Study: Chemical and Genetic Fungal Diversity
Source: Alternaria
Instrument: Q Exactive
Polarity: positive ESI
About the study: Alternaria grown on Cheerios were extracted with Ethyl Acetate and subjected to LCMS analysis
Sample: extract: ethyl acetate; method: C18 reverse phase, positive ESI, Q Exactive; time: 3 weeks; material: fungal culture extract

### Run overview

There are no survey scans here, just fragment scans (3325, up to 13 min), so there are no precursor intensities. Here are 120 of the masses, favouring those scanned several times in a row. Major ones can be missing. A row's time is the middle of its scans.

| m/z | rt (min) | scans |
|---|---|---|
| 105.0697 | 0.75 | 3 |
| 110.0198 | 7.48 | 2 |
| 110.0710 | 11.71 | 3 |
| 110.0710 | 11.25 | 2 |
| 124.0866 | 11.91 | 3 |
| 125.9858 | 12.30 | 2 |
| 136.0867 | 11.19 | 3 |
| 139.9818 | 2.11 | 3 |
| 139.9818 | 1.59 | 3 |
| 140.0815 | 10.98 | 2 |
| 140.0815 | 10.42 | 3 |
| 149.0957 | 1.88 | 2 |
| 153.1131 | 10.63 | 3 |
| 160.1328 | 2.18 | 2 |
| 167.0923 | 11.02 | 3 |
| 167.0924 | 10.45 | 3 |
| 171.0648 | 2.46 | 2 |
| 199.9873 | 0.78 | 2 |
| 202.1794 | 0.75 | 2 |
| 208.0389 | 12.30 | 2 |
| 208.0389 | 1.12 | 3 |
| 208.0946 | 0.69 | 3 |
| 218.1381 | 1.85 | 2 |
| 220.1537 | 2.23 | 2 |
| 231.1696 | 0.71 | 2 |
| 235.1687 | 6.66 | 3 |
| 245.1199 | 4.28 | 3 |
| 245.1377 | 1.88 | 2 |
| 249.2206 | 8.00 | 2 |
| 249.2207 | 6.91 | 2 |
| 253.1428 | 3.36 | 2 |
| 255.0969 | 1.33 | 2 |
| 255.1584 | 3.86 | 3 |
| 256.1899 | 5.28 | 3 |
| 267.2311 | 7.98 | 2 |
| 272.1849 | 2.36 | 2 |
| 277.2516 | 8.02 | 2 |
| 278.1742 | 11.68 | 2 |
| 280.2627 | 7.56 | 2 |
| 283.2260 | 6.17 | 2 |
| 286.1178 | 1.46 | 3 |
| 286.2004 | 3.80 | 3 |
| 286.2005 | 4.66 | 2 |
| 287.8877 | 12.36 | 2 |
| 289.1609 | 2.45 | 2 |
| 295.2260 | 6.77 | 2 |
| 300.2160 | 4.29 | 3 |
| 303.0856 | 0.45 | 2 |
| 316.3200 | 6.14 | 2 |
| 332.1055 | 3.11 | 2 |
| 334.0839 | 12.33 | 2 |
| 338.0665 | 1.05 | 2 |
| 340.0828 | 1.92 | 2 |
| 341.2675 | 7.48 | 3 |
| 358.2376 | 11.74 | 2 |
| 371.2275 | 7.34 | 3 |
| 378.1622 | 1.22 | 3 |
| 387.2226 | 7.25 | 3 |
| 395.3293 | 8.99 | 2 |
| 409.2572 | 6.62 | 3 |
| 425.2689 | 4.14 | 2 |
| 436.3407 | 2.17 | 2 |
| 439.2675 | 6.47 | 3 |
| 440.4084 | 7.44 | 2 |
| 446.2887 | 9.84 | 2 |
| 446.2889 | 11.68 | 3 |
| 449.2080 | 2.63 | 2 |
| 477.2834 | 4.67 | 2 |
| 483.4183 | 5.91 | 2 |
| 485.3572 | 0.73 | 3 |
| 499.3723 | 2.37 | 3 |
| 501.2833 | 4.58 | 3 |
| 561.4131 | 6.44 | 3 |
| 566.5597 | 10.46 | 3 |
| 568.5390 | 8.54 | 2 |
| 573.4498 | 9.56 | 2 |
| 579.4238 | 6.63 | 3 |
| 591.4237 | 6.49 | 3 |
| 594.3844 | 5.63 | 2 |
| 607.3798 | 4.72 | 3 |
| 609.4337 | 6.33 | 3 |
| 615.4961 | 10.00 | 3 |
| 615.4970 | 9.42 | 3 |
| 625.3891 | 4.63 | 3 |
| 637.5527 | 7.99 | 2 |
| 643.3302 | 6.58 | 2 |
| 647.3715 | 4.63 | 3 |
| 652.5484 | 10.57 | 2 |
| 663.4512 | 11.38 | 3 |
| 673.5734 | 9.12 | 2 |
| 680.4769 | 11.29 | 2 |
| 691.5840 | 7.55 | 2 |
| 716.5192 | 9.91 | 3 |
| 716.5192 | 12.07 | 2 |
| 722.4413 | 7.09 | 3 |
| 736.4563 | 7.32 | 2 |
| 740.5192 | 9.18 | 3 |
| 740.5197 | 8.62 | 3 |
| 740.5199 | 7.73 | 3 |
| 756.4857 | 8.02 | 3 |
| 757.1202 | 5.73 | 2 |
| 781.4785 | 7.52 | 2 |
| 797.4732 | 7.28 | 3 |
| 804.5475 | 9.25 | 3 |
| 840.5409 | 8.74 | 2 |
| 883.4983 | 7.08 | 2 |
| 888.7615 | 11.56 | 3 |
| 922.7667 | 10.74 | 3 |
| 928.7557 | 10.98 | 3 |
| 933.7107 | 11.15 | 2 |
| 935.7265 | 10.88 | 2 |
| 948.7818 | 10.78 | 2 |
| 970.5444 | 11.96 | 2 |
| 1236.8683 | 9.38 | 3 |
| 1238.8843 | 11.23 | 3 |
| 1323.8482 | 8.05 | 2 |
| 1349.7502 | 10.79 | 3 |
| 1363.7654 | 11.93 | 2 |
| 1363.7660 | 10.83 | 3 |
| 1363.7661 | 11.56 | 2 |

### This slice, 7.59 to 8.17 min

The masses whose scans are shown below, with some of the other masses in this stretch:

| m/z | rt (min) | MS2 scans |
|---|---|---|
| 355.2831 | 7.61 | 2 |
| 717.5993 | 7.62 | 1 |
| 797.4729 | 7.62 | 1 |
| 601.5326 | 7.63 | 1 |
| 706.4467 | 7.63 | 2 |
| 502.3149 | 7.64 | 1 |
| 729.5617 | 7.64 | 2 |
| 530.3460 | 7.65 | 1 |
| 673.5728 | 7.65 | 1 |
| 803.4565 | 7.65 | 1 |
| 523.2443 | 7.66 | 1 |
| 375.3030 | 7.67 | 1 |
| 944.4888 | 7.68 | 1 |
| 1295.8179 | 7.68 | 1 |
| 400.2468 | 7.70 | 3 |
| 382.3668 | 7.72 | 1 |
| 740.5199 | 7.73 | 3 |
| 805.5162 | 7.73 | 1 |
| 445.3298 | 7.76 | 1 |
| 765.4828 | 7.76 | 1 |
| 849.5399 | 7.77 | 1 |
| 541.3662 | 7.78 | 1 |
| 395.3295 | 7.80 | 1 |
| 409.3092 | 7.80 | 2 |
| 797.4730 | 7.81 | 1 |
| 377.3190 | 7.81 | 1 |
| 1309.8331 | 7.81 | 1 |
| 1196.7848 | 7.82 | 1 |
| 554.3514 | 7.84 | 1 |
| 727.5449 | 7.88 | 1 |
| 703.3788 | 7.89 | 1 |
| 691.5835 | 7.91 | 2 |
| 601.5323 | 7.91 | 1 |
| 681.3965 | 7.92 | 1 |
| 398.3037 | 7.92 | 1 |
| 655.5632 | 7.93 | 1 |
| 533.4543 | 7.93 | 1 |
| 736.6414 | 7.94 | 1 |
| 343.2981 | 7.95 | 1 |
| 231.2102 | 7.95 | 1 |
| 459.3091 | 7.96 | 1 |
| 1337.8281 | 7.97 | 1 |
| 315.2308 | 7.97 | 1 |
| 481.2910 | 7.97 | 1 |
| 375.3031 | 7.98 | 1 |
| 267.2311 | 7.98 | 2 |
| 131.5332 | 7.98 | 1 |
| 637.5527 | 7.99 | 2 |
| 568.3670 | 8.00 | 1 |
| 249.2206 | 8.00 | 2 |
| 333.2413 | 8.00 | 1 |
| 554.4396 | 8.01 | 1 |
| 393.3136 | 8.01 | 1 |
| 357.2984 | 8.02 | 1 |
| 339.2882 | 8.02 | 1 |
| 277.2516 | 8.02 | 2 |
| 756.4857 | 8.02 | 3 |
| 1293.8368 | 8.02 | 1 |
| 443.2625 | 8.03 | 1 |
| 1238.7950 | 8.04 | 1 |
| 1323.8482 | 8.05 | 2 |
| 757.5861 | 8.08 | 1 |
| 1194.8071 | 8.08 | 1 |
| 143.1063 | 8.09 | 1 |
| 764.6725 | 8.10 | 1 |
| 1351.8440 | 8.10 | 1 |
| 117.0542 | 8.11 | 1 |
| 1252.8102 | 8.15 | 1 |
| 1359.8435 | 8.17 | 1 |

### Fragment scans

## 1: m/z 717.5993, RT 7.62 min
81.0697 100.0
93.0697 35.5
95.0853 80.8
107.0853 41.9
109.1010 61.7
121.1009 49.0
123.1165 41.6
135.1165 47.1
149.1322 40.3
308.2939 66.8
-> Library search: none. Formula: undetermined. Small ions: 149.1322 C11H17+, 135.1165 C10H15+, 123.1165 C9H15+, 109.1010 C8H13+, 107.0853 C8H11+, 95.0853 C7H11+, 93.0697 C7H9+, 81.0697 C6H9+.

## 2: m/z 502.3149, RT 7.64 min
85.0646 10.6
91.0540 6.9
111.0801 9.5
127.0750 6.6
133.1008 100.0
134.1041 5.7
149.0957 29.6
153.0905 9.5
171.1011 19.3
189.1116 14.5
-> C29H40O6, [M+NH4]+: CCCc1ccc(C2OC(C(O)CO)C3OC(c4ccc(CCC)cc4)OC(CCC)C3O2)cc1 or an isomer (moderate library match).
Annotated peaks:
- 189.1116 C9H17O4+
- 171.1011 C9H15O3+
- 153.0905 C9H13O2+
- 149.0957 C10H13O+
- 133.1008 C10H13+
- 91.0540 C7H7+
- 85.0646 C5H9O+

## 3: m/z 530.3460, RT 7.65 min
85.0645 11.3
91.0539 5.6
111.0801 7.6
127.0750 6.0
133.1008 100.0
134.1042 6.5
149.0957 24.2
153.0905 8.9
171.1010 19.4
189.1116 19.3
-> Composition C31H48NO6+; not identified further.
Annotated peaks:
- 189.1116 C9H17O4+
- 171.1010 C9H15O3+
- 153.0905 C9H13O2+
- 149.0957 C10H13O+
- 133.1008 C10H13+
- 127.0750 C7H11O2+
- 111.0801 C7H11O+
- 91.0539 C7H7+
- 85.0645 C5H9O+

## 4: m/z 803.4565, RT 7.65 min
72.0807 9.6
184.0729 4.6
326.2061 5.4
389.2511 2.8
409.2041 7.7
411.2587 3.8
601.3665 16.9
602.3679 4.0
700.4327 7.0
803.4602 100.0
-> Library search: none. Formula: undetermined. Small ions: 72.0807 C4H10N+.

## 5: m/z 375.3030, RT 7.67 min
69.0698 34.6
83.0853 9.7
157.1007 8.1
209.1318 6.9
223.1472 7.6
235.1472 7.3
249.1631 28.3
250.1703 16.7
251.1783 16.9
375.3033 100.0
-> Composition C28H39+; not identified further.
Annotated peaks:
- 375.3033 precursor
- 251.1783 C19H23+ loss of C9H16
- 250.1703 C19H22+•
- 249.1631 C19H21+ loss of C9H18
- 235.1472 C18H19+ loss of C10H20
- 223.1472 C17H19+ loss of C11H20
- 209.1318 C16H17+ loss of C12H22
- 157.1007 C12H13+
- 83.0853 C6H11+
- 69.0698 C5H9+

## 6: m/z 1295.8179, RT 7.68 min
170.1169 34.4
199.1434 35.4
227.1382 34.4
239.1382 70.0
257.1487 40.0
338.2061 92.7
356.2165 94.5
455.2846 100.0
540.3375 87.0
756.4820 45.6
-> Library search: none. Formula: undetermined. Small ions: 170.1169 C9H16NO2+.

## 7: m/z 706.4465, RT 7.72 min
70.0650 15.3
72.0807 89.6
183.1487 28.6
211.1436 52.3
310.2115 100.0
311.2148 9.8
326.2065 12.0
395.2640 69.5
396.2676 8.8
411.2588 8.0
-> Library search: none. Formula: undetermined. Small ions: 72.0807 C4H10N+, 70.0650 C4H8N+.

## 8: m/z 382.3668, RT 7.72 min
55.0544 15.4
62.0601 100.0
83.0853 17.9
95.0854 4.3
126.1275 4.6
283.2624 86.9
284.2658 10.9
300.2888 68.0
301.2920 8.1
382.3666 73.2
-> Level 3: NAE 22:1 | C24H47NO2 | [M+H]+.
Annotated peaks:
- 382.3666 precursor
- 300.2888 C18H38NO2+ loss of C6H10
- 283.2624 C18H35O2+ loss of C6H13N
- 126.1275 C8H16N+
- 95.0854 C7H11+
- 83.0853 C6H11+
- 62.0601 C2H8NO+
- 55.0544 C4H7+

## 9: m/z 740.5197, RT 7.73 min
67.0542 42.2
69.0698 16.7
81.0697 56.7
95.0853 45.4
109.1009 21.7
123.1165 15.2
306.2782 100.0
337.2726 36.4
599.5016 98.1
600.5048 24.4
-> Level 3: PE 36:4 | C41H74NO8P | [M+H]+.
Annotated peaks:
- 599.5016 C39H67O4+ loss of C2H8NO4P
- 337.2726 C21H37O3+
- 306.2782 C20H36NO+
- 123.1165 C9H15+
- 109.1009 C8H13+
- 95.0853 C7H11+
- 81.0697 C6H9+
- 69.0698 C5H9+
- 67.0542 C5H7+

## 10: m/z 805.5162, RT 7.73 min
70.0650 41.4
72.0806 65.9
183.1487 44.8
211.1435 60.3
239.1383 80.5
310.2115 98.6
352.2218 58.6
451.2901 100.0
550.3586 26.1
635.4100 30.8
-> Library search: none. Formula: undetermined. Small ions: 72.0806 C4H10N+, 70.0650 C4H8N+.

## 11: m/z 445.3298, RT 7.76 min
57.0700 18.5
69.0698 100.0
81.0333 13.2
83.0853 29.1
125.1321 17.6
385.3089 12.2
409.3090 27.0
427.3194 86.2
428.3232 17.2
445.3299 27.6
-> Composition C28H45O4+; not identified further.
Annotated peaks:
- 445.3299 precursor
- 427.3194 C28H43O3+ loss of H2O
- 409.3090 C28H41O2+ loss of 2 H2O
- 385.3089 C26H41O2+ loss of C2H4O2
- 125.1321 C9H17+
- 83.0853 C6H11+
- 81.0333 C5H5O+
- 69.0698 C5H9+
- 57.0700 C4H9+

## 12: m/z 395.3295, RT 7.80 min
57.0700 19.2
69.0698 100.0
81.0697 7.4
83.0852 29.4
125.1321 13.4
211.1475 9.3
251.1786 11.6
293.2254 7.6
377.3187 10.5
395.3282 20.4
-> Composition C28H43O+; not identified further.
Annotated peaks:
- 395.3282 precursor
- 377.3187 C28H41+ loss of H2O
- 293.2254 C22H29+ loss of C6H14O
- 251.1786 C19H23+ loss of C9H20O
- 211.1475 C16H19+ loss of C12H24O
- 125.1321 C9H17+
- 83.0852 C6H11+
- 81.0697 C6H9+
- 69.0698 C5H9+
- 57.0700 C4H9+

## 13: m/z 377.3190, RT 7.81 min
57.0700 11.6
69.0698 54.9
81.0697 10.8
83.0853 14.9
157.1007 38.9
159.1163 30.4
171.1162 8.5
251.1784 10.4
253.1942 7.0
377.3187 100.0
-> Composition C28H41+; not identified further.
Candidates for C28H44O2 [M+H-2H2O]+, with the chance of each:
- CC1=C(C=CC2=CCCC3(C)C2CCC3C(C)C=CC(C)C(C)C)CC(O)CC1O 0.06
- CC(C)C(C)C=CC(C)C1CCC2C3=C(CCC21C)C1(C)CCC(O)CC1(O)C=C3 (in silico) 0.05
- something else 0.89
Annotated peaks:
- 377.3187 precursor
- 253.1942 C19H25+ loss of C9H16
- 251.1784 C19H23+ loss of C9H18
- 171.1162 C13H15+
- 159.1163 C12H15+
- 157.1007 C12H13+
- 83.0853 C6H11+
- 81.0697 C6H9+
- 69.0698 C5H9+
- 57.0700 C4H9+

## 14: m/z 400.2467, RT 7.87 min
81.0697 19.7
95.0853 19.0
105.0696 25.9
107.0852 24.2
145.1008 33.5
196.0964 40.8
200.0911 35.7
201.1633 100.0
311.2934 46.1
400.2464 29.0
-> Likely formula C24H33NO4 ([M+H]+, ion C24H34NO4+).
Candidates for C24H33NO4 [M+H]+, with the chance of each:
- CC=CC=CC1C=CC2CC(C)CCC2C1(C)C(=O)C1C(=O)NC(C(C)O)C1=O 0.17
- CC=CC=CC1C=CC2CC(C)CCC2C1(C)C(=O)C1=C(O)C(CO)N(C)C1=O (in silico) 0.07
- something else 0.76
Annotated peaks:
- 400.2464 precursor
- 201.1633 C15H21+ loss of C9H13NO4
- 200.0911 C9H14NO4+
- 196.0964 C10H14NO3+
- 145.1008 C11H13+
- 107.0852 C8H11+
- 105.0696 C8H9+
- 95.0853 C7H11+
- 81.0697 C6H9+

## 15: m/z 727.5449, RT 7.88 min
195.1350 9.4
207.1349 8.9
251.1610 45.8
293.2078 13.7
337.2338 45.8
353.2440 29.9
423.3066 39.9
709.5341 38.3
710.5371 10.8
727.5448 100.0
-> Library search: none. Formula candidates: C43H76NaO7+ 0.17. Losses from the precursor: H2O to 709.5341.

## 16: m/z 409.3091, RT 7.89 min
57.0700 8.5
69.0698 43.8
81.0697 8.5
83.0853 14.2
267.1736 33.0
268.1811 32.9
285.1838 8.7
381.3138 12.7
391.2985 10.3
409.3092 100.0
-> Tentative composition C28H41O2+.
Annotated peaks:
- 409.3092 precursor
- 391.2985 C28H39O+ loss of H2O
- 381.3138 C27H41O+ loss of CO
- 285.1838 C19H25O2+ loss of C9H16
- 268.1811 C19H24O+•
- 267.1736 C19H23O+ loss of C9H18O
- 83.0853 C6H11+
- 81.0697 C6H9+
- 69.0698 C5H9+
- 57.0700 C4H9+

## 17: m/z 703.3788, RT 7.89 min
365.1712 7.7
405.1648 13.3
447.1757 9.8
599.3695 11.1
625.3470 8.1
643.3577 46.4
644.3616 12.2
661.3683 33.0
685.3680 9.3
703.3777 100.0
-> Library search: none. Formula: undetermined. Losses from the precursor: H2O to 685.3680, C2H2O to 661.3683, C2H4O2 to 643.3577.

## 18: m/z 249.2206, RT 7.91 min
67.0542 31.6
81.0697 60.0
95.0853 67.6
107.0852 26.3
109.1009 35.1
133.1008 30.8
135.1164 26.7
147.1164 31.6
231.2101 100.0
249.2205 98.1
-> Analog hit: FA 18:3 | [M+H-H2O]+ | delta -12.0000 | -C. Ion formula C17H29O+. The formula is firmer than the structure.
Annotated peaks:
- 249.2205 precursor
- 231.2101 C17H27+ loss of H2O
- 147.1164 C11H15+ loss of C6H14O
- 135.1164 C10H15+ loss of C7H14O
- 133.1008 C10H13+ loss of C7H16O
- 109.1009 C8H13+ loss of C9H16O
- 107.0852 C8H11+ loss of C9H18O
- 95.0853 C7H11+ loss of C10H18O
- 81.0697 C6H9+ loss of C11H20O
- 67.0542 C5H7+ loss of C12H22O

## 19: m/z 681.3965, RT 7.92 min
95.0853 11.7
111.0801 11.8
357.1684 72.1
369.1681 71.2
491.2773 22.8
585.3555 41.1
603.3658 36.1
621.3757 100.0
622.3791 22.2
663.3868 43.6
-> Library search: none. Formula: undetermined. Losses from the precursor: H2O to 663.3868, C2H4O2 to 621.3757. Small ions: 111.0801 C7H11O+, 95.0853 C7H11+.

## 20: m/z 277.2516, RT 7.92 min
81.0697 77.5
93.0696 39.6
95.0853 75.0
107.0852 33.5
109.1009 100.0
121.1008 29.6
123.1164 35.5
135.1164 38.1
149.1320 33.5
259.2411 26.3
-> Composition C19H33O+; not identified further.
Annotated peaks:
- 259.2411 C19H31+ loss of H2O
- 149.1320 C11H17+ loss of C8H16O
- 135.1164 C10H15+ loss of C9H18O
- 123.1164 C9H15+ loss of C10H18O
- 109.1009 C8H13+ loss of C11H20O
- 107.0852 C8H11+ loss of C11H22O
- 95.0853 C7H11+ loss of C12H22O
- 93.0696 C7H9+ loss of C12H24O
- 81.0697 C6H9+ loss of C13H24O

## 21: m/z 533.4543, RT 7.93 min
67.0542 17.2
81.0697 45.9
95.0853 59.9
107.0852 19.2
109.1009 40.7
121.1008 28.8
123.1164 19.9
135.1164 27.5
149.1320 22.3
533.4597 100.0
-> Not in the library, but it fragments like Protopanaxatriol (CC(C)=CCCC(C)(O)C1CCC2(C)C1C(O)CC1C3(C)CCC(O)C(C)(C)C3C(O)CC12C) offset by +56.0626 = +C4H8. Likely C34H60O4, observed as [M+H]+. The formula is firmer than the structure.
Annotated peaks:
- 533.4597 precursor
- 149.1320 C11H17+
- 135.1164 C10H15+
- 123.1164 C9H15+
- 109.1009 C8H13+
- 107.0852 C8H11+
- 95.0853 C7H11+
- 81.0697 C6H9+
- 67.0542 C5H7+

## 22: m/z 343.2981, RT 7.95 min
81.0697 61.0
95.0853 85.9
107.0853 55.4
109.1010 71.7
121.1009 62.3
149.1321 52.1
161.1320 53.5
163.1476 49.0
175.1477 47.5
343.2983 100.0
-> Level 3: related to the [M+H-H2O]+ ion of 24(S)-hydroxycholesterol, CC(C)C(O)CCC(C)C1CCC2C3CC=C4CC(O)CCC4(C)C3CCC12C, with -C3H6 (-42.0470 Da). Ion formula C24H39O+. Treat the relationship as a lead only.
Annotated peaks:
- 343.2983 precursor
- 175.1477 C13H19+ loss of C11H20O
- 163.1476 C12H19+ loss of C12H20O
- 161.1320 C12H17+ loss of C12H22O
- 149.1321 C11H17+ loss of C13H22O
- 109.1010 C8H13+
- 107.0853 C8H11+
- 95.0853 C7H11+
- 81.0697 C6H9+

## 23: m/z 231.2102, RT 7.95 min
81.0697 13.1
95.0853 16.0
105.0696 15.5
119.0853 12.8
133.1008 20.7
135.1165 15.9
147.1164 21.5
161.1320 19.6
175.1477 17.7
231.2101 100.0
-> Composition C17H27+; not identified further.
Annotated peaks:
- 231.2101 precursor
- 175.1477 C13H19+ loss of C4H8
- 161.1320 C12H17+ loss of C5H10
- 147.1164 C11H15+ loss of C6H12
- 135.1165 C10H15+ loss of C7H12
- 133.1008 C10H13+ loss of C7H14
- 119.0853 C9H11+ loss of C8H16
- 105.0696 C8H9+ loss of C9H18
- 95.0853 C7H11+ loss of C10H16
- 81.0697 C6H9+ loss of C11H18

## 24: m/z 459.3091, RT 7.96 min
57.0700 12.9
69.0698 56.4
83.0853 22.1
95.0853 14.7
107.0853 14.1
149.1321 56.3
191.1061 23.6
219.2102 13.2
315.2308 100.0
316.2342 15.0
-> Composition C28H43O5+; not identified further.
Annotated peaks:
- 315.2308 C21H31O2+ loss of C7H12O3
- 219.2102 C16H27+
- 191.1061 C12H15O2+
- 149.1321 C11H17+
- 107.0853 C8H11+
- 95.0853 C7H11+
- 83.0853 C6H11+
- 69.0698 C5H9+
- 57.0700 C4H9+

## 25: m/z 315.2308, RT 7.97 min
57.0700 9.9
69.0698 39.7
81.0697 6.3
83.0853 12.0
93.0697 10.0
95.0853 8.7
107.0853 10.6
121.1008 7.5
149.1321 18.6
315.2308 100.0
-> Composition C21H31O2+; not identified further.
Annotated peaks:
- 315.2308 precursor
- 149.1321 C11H17+ loss of C10H14O2
- 107.0853 C8H11+
- 95.0853 C7H11+
- 93.0697 C7H9+
- 83.0853 C6H11+
- 81.0697 C6H9+
- 69.0698 C5H9+
- 57.0700 C4H9+

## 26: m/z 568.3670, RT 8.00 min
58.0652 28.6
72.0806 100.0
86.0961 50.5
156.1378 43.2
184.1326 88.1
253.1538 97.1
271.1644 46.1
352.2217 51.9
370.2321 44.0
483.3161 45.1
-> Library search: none. Formula: undetermined. Small ions: 156.1378 C9H18NO+, 86.0961 C5H12N+, 72.0806 C4H10N+, 58.0652 C3H8N+.

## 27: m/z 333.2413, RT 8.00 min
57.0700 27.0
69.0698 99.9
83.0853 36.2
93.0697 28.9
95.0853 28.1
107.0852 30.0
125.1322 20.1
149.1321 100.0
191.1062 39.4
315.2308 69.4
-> Composition C21H33O3+; not identified further.
Candidates for C21H32O3 [M+H]+, with the chance of each:
- Demethylincisterol A3, CC(C)C(C)C=CC(C)C1CCC2C3=CC(=O)OC3(O)CCC21C 0.32
- Fusariumin C, CCC(C)C(C)C=CC(C)C1CCC2=C(C(=O)O)C(=O)CCC21C 0.05
- something else 0.63
Annotated peaks:
- 315.2308 C21H31O2+ loss of H2O
- 191.1062 C12H15O2+ loss of C9H18O
- 149.1321 C11H17+ loss of C10H16O3
- 125.1322 C9H17+
- 107.0852 C8H11+
- 95.0853 C7H11+
- 93.0697 C7H9+
- 83.0853 C6H11+
- 69.0698 C5H9+
- 57.0700 C4H9+

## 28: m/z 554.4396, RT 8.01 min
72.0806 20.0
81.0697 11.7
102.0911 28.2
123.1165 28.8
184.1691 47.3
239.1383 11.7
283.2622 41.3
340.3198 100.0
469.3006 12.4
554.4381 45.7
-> Composition C32H60NO6+; not identified further.
Annotated peaks:
- 554.4381 precursor
- 340.3198 C21H42NO2+
- 283.2622 C18H35O2+
- 184.1691 C11H22NO+
- 123.1165 C9H15+
- 102.0911 C5H12NO+
- 81.0697 C6H9+
- 72.0806 C4H10N+

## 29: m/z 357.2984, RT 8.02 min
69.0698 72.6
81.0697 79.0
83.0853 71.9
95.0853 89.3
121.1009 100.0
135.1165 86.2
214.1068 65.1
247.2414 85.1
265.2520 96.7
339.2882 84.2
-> Lipid MG 18:1 (C21H40O4, [M+H]+), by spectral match.
Annotated peaks:
- 339.2882 C21H39O3+ loss of H2O
- 265.2520 C18H33O+ loss of C3H8O3
- 247.2414 C18H31+
- 135.1165 C10H15+
- 95.0853 C7H11+
- 83.0853 C6H11+
- 81.0697 C6H9+
- 69.0698 C5H9+

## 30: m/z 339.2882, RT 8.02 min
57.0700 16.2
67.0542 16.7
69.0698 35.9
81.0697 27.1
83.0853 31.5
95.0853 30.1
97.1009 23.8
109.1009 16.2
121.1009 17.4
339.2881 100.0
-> Elutes with scan 29, and together they fit one molecule, C21H40O4, as [M+H]+ there and [M+H-H2O]+ here. That would make the ion C21H39O3+.
Annotated peaks:
- 339.2881 precursor
- 109.1009 C8H13+
- 97.1009 C7H13+
- 95.0853 C7H11+
- 83.0853 C6H11+
- 81.0697 C6H9+
- 69.0698 C5H9+
- 67.0542 C5H7+
- 57.0700 C4H9+

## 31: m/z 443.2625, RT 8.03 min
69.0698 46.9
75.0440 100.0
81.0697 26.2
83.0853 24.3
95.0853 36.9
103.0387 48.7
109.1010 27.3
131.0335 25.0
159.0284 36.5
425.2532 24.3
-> Tentative composition C23H39O8+.
Annotated peaks:
- 425.2532 C23H37O7+ loss of H2O
- 159.0284 C6H7O5+
- 131.0335 C5H7O4+
- 109.1010 C8H13+
- 103.0387 C4H7O3+
- 95.0853 C7H11+
- 83.0853 C6H11+
- 81.0697 C6H9+
- 75.0440 C3H7O2+
- 69.0698 C5H9+

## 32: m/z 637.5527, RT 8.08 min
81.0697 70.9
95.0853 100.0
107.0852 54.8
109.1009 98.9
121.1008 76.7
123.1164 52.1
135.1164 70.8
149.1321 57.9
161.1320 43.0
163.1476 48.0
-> Formula C43H72O3 ([M+H]+), rings plus double bonds: 8. No structure assigned.
Annotated peaks:
- 163.1476 C12H19+
- 161.1320 C12H17+
- 149.1321 C11H17+
- 135.1164 C10H15+
- 123.1164 C9H15+
- 109.1009 C8H13+
- 107.0852 C8H11+
- 95.0853 C7H11+
- 81.0697 C6H9+

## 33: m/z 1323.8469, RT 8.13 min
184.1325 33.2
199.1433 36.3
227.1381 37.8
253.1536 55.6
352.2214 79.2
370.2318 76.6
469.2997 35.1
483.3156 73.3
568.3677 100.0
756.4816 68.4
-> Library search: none. Formula: undetermined.

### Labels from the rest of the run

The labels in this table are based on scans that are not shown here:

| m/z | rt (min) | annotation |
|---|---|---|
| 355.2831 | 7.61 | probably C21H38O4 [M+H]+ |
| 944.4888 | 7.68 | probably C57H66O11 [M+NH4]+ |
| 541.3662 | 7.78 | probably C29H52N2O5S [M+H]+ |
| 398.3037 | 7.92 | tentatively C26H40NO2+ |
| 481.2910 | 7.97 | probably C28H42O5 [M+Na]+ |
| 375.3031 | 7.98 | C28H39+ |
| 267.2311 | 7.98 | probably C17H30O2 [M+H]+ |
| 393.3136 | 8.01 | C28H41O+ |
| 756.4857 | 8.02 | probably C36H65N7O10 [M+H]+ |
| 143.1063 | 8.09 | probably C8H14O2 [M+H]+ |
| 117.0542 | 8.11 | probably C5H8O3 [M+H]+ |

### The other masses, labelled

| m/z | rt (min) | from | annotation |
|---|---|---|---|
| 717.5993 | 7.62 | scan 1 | unknown |
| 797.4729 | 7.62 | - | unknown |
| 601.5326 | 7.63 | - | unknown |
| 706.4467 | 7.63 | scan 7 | unknown |
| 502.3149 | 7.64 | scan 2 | tentatively CCCc1ccc(C2OC(C(O)CO)C3OC(c4ccc(CCC)cc4)OC(CCC)C3O2)cc1 or an isomer, C29H40O6 [M+NH4]+ |
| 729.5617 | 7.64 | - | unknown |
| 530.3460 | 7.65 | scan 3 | C31H48NO6+ |
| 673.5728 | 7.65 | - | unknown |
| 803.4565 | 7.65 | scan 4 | unknown |
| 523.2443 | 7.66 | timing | probably [M+K]+ of the molecule that gives 502.3149 (C29H40O6) |
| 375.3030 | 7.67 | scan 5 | C28H39+ |
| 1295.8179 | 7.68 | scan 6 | unknown |
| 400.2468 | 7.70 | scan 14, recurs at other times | probably C24H33NO4 [M+H]+ (perhaps background, or a peak's tail) |
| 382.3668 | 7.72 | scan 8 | NAE 22:1, C24H47NO2 [M+H]+ |
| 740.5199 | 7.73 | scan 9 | PE 36:4, C41H74NO8P [M+H]+ |
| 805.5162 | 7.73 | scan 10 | unknown |
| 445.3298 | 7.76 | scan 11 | C28H45O4+ |
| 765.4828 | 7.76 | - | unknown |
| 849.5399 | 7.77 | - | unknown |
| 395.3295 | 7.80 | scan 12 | C28H43O+ |
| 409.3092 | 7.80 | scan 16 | tentatively C28H41O2+ |
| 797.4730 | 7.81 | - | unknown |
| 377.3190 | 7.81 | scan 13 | C28H41+ |
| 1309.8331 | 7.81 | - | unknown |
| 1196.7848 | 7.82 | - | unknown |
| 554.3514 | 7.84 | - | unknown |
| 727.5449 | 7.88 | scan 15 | unknown |
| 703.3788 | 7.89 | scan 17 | unknown |
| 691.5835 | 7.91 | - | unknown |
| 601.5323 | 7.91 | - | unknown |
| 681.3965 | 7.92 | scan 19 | unknown |
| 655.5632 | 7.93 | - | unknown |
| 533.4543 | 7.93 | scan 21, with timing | probably [2M+H]+ of the molecule that gives 267.2311 (C17H30O2) |
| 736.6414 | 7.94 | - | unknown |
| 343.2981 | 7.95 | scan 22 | C24H39O+ |
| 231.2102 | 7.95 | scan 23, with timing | probably [M+H-2H2O]+ of the molecule that gives 267.2311 (C17H30O2) |
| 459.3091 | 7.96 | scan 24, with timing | probably [M+H]+ of the molecule that gives 481.2910 (C28H42O5) |
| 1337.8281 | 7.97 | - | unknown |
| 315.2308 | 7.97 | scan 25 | C21H31O2+ |
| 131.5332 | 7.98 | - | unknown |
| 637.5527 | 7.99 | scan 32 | probably C43H72O3 [M+H]+ |
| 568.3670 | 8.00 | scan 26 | unknown |
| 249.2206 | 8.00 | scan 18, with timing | probably [M+H-H2O]+ of the molecule that gives 267.2311 (C17H30O2) |
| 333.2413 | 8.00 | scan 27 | C21H33O3+ |
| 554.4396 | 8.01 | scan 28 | C32H60NO6+ |
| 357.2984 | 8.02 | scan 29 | putatively MG 18:1, C21H40O4 [M+H]+ |
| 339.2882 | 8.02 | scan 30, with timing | probably [M+H-H2O]+ of the molecule that gives 357.2984 (putatively MG 18:1) |
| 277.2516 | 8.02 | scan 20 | C19H33O+ |
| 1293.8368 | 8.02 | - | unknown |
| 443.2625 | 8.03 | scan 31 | tentatively C23H39O8+ |
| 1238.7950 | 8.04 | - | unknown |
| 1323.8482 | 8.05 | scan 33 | unknown |
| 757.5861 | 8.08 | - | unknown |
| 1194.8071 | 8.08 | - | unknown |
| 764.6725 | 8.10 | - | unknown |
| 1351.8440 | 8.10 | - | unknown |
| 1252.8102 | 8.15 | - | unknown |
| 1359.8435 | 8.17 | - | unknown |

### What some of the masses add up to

- At 7.64 min, 2 masses probably come from one molecule, tentatively CCCc1ccc(C2OC(C(O)CO)C3OC(c4ccc(CCC)cc4)OC(CCC)C3O2)cc1 or an isomer (C29H40O6): 502.3149 [M+NH4]+ and 523.2443 [M+K]+.
- At 7.97 min, 2 masses probably come from one molecule, C28H42O5: 481.2910 [M+Na]+ and 459.3091 [M+H]+.
- At 7.98 min, 4 masses probably come from one molecule, C17H30O2: 267.2311 [M+H]+, 249.2206 [M+H-H2O]+, 231.2102 [M+H-2H2O]+ and 533.4543 [2M+H]+.
- At 8.02 min, 2 masses probably come from one molecule, putatively MG 18:1 (C21H40O4): 357.2984 [M+H]+ and 339.2882 [M+H-H2O]+.